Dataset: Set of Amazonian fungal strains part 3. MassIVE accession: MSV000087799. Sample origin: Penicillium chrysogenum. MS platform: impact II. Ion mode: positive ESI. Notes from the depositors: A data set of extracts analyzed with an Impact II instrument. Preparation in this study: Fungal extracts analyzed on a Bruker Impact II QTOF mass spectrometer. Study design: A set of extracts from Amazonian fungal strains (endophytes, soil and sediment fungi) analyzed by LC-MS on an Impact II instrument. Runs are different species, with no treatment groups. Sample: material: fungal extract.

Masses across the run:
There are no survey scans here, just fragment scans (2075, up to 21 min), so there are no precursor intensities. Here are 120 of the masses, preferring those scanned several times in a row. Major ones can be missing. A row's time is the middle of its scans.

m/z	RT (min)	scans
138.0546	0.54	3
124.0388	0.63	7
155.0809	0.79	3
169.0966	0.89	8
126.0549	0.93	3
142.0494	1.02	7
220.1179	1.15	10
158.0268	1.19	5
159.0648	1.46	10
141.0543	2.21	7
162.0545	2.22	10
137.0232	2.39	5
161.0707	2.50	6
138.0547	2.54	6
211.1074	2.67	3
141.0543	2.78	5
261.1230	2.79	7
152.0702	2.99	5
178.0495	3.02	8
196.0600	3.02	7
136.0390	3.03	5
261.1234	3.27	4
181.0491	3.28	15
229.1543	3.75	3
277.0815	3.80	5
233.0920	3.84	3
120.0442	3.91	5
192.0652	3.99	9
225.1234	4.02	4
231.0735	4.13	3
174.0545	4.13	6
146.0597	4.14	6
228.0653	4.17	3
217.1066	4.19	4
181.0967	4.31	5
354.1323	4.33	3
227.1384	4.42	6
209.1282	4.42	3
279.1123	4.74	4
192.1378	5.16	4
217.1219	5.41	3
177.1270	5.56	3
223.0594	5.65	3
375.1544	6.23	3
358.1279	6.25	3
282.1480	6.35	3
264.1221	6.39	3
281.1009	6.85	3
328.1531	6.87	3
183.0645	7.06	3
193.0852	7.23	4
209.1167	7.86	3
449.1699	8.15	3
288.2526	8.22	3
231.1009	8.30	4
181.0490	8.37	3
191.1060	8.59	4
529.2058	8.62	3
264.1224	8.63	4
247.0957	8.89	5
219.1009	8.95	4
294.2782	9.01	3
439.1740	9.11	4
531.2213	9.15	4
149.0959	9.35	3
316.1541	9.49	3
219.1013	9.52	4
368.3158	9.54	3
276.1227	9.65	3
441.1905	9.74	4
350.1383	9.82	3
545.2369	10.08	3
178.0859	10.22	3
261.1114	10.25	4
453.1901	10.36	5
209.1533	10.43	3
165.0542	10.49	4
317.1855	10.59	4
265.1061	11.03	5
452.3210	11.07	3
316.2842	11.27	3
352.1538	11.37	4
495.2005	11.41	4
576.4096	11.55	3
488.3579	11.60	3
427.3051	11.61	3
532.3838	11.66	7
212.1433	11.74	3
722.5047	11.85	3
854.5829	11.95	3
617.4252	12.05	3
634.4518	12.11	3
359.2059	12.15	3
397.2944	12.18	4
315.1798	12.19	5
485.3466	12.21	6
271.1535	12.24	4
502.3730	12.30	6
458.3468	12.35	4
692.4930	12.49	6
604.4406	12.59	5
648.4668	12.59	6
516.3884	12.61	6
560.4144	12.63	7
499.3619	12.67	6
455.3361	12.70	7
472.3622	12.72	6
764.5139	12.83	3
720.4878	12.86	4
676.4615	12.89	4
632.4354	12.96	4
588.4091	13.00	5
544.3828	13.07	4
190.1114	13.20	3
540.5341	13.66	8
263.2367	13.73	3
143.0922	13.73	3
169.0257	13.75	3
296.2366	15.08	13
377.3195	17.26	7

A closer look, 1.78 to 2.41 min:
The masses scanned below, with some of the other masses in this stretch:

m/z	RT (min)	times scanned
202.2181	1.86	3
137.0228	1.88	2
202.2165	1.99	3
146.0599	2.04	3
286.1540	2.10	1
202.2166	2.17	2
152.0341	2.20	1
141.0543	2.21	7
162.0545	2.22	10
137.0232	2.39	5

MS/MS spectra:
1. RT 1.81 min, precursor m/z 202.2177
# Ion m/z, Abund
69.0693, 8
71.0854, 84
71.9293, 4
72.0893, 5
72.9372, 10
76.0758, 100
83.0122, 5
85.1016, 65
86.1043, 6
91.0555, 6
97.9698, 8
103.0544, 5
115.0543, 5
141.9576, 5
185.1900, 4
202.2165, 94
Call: C12H28NO+; most likely C12H27NO as [M+H]+. No structure assigned.
Annotated peaks: 202.2165 precursor; 185.1900 C12H25O+; 85.1016 C6H13+; 76.0758 C3H10NO+; 71.0854 C5H11+; 69.0693 C5H9+

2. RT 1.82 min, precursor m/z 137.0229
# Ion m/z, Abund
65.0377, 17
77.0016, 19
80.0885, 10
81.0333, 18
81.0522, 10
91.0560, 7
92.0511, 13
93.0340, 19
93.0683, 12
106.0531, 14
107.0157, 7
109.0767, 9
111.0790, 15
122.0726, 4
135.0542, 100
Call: Ion formula probably C7H5O3+. Much of the strong signal is not assigned to this ion.

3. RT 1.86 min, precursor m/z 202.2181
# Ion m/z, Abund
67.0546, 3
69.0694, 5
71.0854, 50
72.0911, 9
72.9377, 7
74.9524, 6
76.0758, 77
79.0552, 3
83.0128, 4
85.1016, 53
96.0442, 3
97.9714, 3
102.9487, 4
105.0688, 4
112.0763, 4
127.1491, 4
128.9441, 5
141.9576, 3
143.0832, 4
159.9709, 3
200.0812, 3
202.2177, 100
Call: C12H28NO+; most likely C12H27NO as [M+H]+. No structure assigned.
Annotated peaks: 202.2177 precursor; 127.1491 C9H19+; 85.1016 C6H13+; 76.0758 C3H10NO+; 71.0854 C5H11+; 69.0694 C5H9+; 67.0546 C5H7+

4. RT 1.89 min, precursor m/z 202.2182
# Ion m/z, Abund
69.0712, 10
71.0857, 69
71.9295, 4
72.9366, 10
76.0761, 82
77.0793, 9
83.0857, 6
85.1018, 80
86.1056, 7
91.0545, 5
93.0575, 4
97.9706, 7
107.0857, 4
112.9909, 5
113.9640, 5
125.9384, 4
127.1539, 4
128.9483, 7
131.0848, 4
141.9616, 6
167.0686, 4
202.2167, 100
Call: C12H28NO+; most likely C12H27NO as [M+H]+. No structure assigned.
Annotated peaks: 202.2167 precursor; 85.1018 C6H13+; 83.0857 C6H11+; 76.0761 C3H10NO+; 71.0857 C5H11+

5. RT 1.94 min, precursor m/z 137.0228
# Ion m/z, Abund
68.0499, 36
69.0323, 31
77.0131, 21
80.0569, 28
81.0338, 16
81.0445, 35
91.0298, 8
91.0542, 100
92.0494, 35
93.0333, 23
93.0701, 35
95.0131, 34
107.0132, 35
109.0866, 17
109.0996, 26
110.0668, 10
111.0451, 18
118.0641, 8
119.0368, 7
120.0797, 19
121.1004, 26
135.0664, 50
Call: Losses from the precursor: CH2O to 107.0132, C2H2O to 95.0131, CO2 to 93.0333. Small ions: 95.0131 C5H3O2+, 81.0338 C5H5O+.

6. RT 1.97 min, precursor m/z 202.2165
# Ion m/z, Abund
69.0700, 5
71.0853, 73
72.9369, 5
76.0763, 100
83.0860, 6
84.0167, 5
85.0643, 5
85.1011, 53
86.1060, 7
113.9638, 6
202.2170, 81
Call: C12H28NO+; most likely C12H27NO as [M+H]+. No structure assigned.
Annotated peaks: 202.2170 precursor; 85.1011 C6H13+; 85.0643 C5H9O+; 83.0860 C6H11+; 76.0763 C3H10NO+; 71.0853 C5H11+; 69.0700 C5H9+

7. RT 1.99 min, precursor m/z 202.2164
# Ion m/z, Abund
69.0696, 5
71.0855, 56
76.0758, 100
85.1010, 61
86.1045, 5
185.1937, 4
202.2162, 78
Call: C12H28NO+; most likely C12H27NO as [M+H]+. No structure assigned.
Annotated peaks: 202.2162 precursor; 85.1010 C6H13+; 76.0758 C3H10NO+; 71.0855 C5H11+; 69.0696 C5H9+

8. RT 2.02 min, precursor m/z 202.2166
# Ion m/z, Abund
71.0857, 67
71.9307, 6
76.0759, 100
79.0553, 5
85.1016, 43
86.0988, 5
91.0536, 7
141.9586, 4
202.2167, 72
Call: C12H28NO+; most likely C12H27NO as [M+H]+. No structure assigned.
Annotated peaks: 202.2167 precursor; 85.1016 C6H13+; 76.0759 C3H10NO+; 71.0857 C5H11+

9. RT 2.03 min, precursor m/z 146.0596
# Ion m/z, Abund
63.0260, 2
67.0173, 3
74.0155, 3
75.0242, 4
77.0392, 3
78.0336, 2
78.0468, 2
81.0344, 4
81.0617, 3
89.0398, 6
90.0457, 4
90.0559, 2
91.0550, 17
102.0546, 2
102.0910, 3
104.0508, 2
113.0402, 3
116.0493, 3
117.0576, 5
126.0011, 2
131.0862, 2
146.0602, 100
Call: Ion formula C9H8NO+; adduct and structure open.
Annotated peaks: 117.0576 C8H7N+•; 116.0493 C8H6N+; 91.0550 C7H7+; 90.0457 C7H6+•; 81.0344 C5H5O+; 78.0468 C6H6+•; 78.0336 C5H4N+; 77.0392 C6H5+; 67.0173 C4H3O+

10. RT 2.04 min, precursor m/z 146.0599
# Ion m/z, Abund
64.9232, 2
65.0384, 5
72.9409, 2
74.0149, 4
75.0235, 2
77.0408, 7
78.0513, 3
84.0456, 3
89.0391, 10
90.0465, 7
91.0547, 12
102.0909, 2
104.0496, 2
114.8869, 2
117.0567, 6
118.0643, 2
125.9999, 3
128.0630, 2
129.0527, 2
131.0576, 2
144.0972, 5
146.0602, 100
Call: Ion formula C9H8NO+; adduct and structure open.
Annotated peaks: 146.0602 precursor; 118.0643 C8H8N+; 117.0567 C8H7N+•; 104.0496 C7H6N+; 91.0547 C7H7+; 90.0465 C7H6+•; 89.0391 C7H5+; 65.0384 C5H5+

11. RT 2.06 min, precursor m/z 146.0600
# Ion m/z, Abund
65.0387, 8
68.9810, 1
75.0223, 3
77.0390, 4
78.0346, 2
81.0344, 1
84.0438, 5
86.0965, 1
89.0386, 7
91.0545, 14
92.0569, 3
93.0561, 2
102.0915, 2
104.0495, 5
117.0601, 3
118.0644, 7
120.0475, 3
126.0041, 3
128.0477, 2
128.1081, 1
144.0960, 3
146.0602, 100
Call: Ion formula C9H8NO+; adduct and structure open.
Annotated peaks: 146.0602 precursor; 118.0644 C8H8N+; 104.0495 C7H6N+; 91.0545 C7H7+; 89.0386 C7H5+; 81.0344 C5H5O+; 78.0346 C5H4N+; 77.0390 C6H5+; 65.0387 C5H5+

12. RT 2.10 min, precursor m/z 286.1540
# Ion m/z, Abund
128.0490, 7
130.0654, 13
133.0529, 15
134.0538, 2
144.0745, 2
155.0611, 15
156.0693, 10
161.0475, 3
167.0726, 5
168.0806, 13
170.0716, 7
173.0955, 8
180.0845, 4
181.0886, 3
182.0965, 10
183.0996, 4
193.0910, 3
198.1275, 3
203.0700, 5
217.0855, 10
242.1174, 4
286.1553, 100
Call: C16H20N3O2+; most likely C16H19N3O2 as [M+H]+. No structure assigned.
Annotated peaks: 286.1553 precursor; 242.1174 C15H16NO2+; 217.0855 C11H11N3O2+•; 203.0700 C10H9N3O2+•; 198.1275 C14H16N+; 182.0965 C13H12N+; 181.0886 C13H11N+•; 173.0955 C12H13O+; 170.0716 C10H8N3+; 168.0806 C12H10N+; 167.0726 C12H9N+•; 161.0475 C9H7NO2+•; 155.0611 C10H7N2+; 133.0529 C8H7NO+•; 130.0654 C9H8N+; 128.0490 C9H6N+

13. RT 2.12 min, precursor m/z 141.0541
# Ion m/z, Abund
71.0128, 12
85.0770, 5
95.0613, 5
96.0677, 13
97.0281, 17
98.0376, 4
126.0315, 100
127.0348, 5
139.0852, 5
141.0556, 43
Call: Ion formula probably C7H9O3+. The call may need more than this one scan.
Annotated peaks: 141.0556 precursor; 126.0315 C6H6O3+•; 97.0281 C5H5O2+; 71.0128 C3H3O2+
Candidates for C7H8O3 [M+H]+, with the chance of each: 26% Ethyl maltol, CCc1occc(=O)c1O; 8% 3-Methoxy-2-methyl-4H-pyran-4-one, COc1c(C)occc1=O; 5% 3-ethyl-5-hydroxypyran-4-one, CCc1cocc(O)c1=O; 61% not listed

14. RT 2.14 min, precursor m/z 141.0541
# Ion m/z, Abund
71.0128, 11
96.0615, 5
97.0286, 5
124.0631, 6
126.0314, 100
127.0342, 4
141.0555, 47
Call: Ion formula probably C7H9O3+. The call may need more than this one scan.
Annotated peaks: 141.0555 precursor; 126.0314 C6H6O3+•; 97.0286 C5H5O2+; 71.0128 C3H3O2+
Candidates for C7H8O3 [M+H]+, with the chance of each: 26% Ethyl maltol, CCc1occc(=O)c1O; 8% 3-Methoxy-2-methyl-4H-pyran-4-one, COc1c(C)occc1=O; 5% 3-ethyl-5-hydroxypyran-4-one, CCc1cocc(O)c1=O; 61% not listed

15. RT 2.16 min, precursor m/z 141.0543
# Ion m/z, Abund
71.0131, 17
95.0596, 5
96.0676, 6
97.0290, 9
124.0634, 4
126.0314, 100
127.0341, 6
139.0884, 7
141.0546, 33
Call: Candidate ion formulas, none certain: C7H9O3+, score 0.66. If right, neutral C7H8O3, [M+H]+. Assuming C7H9O3+: fragment formulas: 97.0290 C5H5O2+, 71.0131 C3H3O2+. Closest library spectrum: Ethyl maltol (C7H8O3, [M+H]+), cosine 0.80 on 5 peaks; too weak to name it.

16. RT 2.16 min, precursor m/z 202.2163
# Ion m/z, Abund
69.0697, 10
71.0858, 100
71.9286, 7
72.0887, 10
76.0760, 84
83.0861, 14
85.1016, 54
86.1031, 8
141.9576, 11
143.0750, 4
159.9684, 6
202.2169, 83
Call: C12H28NO+; most likely C12H27NO as [M+H]+. No structure assigned.
Annotated peaks: 202.2169 precursor; 85.1016 C6H13+; 83.0861 C6H11+; 76.0760 C3H10NO+; 71.0858 C5H11+; 69.0697 C5H9+

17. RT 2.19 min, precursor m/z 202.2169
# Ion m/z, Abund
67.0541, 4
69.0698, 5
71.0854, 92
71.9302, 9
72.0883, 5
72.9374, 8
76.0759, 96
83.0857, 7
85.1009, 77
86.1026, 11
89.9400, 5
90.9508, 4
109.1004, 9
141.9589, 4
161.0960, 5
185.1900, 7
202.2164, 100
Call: C12H28NO+; most likely C12H27NO as [M+H]+. No structure assigned.
Annotated peaks: 202.2164 precursor; 185.1900 C12H25O+; 109.1004 C8H13+; 85.1009 C6H13+; 83.0857 C6H11+; 76.0759 C3H10NO+; 71.0854 C5H11+; 69.0698 C5H9+; 67.0541 C5H7+

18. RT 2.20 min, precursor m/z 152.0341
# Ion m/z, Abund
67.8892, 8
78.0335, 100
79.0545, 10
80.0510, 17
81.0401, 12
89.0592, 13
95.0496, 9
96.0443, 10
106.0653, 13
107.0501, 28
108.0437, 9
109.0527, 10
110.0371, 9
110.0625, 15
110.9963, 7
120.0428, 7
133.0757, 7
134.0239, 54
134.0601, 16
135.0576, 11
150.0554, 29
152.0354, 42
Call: C7H6NO3+; most likely C7H5NO3 as [M+H]+. No structure assigned.
Annotated peaks: 152.0354 precursor; 134.0239 C7H4NO2+; 108.0437 C6H6NO+; 96.0443 C5H6NO+; 78.0335 C5H4N+

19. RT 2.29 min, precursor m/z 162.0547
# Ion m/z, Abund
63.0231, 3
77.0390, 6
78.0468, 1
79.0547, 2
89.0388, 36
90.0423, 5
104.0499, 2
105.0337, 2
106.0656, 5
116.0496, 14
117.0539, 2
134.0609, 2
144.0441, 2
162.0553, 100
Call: Tentatively 2,4-Quinolinediol, Oc1cc(O)c2ccccc2n1 or a related isomer (C9H7NO2, [M+H]+). Class: Quinolines and derivatives.
Annotated peaks: 162.0553 precursor; 144.0441 C9H6NO+; 134.0609 C8H8NO+; 116.0496 C8H6N+; 106.0656 C7H8N+; 105.0337 C7H5O+; 104.0499 C7H6N+; 89.0388 C7H5+; 79.0547 C6H7+; 77.0390 C6H5+; 63.0231 C5H3+
Candidates for C9H7NO2 [M+H]+, with the chance of each: 39% 2,4-Quinolinediol, Oc1cc(O)c2ccccc2n1; 4% 2,8-Quinolinediol, O=c1ccc2cccc(O)c2[nH]1; 57% not listed

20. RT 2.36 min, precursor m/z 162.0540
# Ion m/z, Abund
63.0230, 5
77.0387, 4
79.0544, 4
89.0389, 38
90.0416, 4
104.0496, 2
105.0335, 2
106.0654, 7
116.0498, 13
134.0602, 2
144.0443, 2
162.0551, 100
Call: C9H8NO2+; most likely C9H7NO2 as [M+H]+. No structure assigned. Class: Quinolines and derivatives.
Annotated peaks: 162.0551 precursor; 144.0443 C9H6NO+; 134.0602 C8H8NO+; 116.0498 C8H6N+; 106.0654 C7H8N+; 105.0335 C7H5O+; 104.0496 C7H6N+; 89.0389 C7H5+; 79.0544 C6H7+; 77.0387 C6H5+; 63.0230 C5H3+
Candidates for C9H7NO2 [M+H]+, with the chance of each: 20% 3,4-dihydroxyquinoline, Oc1cnc2ccccc2c1O; 8% 3-hydroxy-1H-quinolin-2-one, O=c1[nH]c2ccccc2cc1O; 5% Jineol, Oc1cnc2c(O)cccc2c1; 67% not listed

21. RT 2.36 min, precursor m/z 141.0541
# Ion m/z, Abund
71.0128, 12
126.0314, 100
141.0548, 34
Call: C7H9O3+; most likely C7H8O3 as [M+H]+. No structure assigned. Class: Pyrans.
Annotated peaks: 141.0548 precursor; 126.0314 C6H6O3+•; 71.0128 C3H3O2+
Candidates for C7H8O3 [M+H]+, with the chance of each: 47% Ethyl maltol, CCc1occc(=O)c1O; 14% 3-Methoxy-2-methyl-4H-pyran-4-one, COc1c(C)occc1=O; 10% 3-ethyl-5-hydroxypyran-4-one, CCc1cocc(O)c1=O; 29% not listed

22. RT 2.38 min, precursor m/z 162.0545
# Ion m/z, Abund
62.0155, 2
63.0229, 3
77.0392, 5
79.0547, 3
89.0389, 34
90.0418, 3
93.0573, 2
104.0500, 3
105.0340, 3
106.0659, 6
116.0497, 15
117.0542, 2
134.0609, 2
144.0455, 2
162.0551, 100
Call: Tentatively 2,4-Quinolinediol, Oc1cc(O)c2ccccc2n1 or a related isomer (C9H7NO2, [M+H]+). Class: Quinolines and derivatives.
Annotated peaks: 162.0551 precursor; 134.0609 C8H8NO+; 116.0497 C8H6N+; 106.0659 C7H8N+; 105.0340 C7H5O+; 104.0500 C7H6N+; 89.0389 C7H5+; 79.0547 C6H7+; 77.0392 C6H5+; 63.0229 C5H3+
Candidates for C9H7NO2 [M+H]+, with the chance of each: 39% 2,4-Quinolinediol, Oc1cc(O)c2ccccc2n1; 4% 2,8-Quinolinediol, O=c1ccc2cccc(O)c2[nH]1; 57% not listed

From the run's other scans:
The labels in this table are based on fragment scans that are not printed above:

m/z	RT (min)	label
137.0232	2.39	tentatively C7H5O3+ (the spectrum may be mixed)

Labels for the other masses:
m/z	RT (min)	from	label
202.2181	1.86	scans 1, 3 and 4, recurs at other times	probably C12H27NO [M+H]+ (perhaps background, or a peak's tail)
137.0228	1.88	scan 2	tentatively C7H5O3+ (the spectrum may be mixed)
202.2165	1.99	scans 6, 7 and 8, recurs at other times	probably C12H27NO [M+H]+ (perhaps background, or a peak's tail)
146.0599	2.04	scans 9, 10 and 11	C9H8NO+
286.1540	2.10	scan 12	probably C16H19N3O2 [M+H]+
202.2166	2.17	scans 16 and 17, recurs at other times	probably C12H27NO [M+H]+ (perhaps background, or a peak's tail)
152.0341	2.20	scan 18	probably C7H5NO3 [M+H]+
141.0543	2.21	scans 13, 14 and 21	probably C7H8O3 [M+H]+
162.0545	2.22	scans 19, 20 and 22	tentatively 2,4-Quinolinediol or an isomer, C9H7NO2 [M+H]+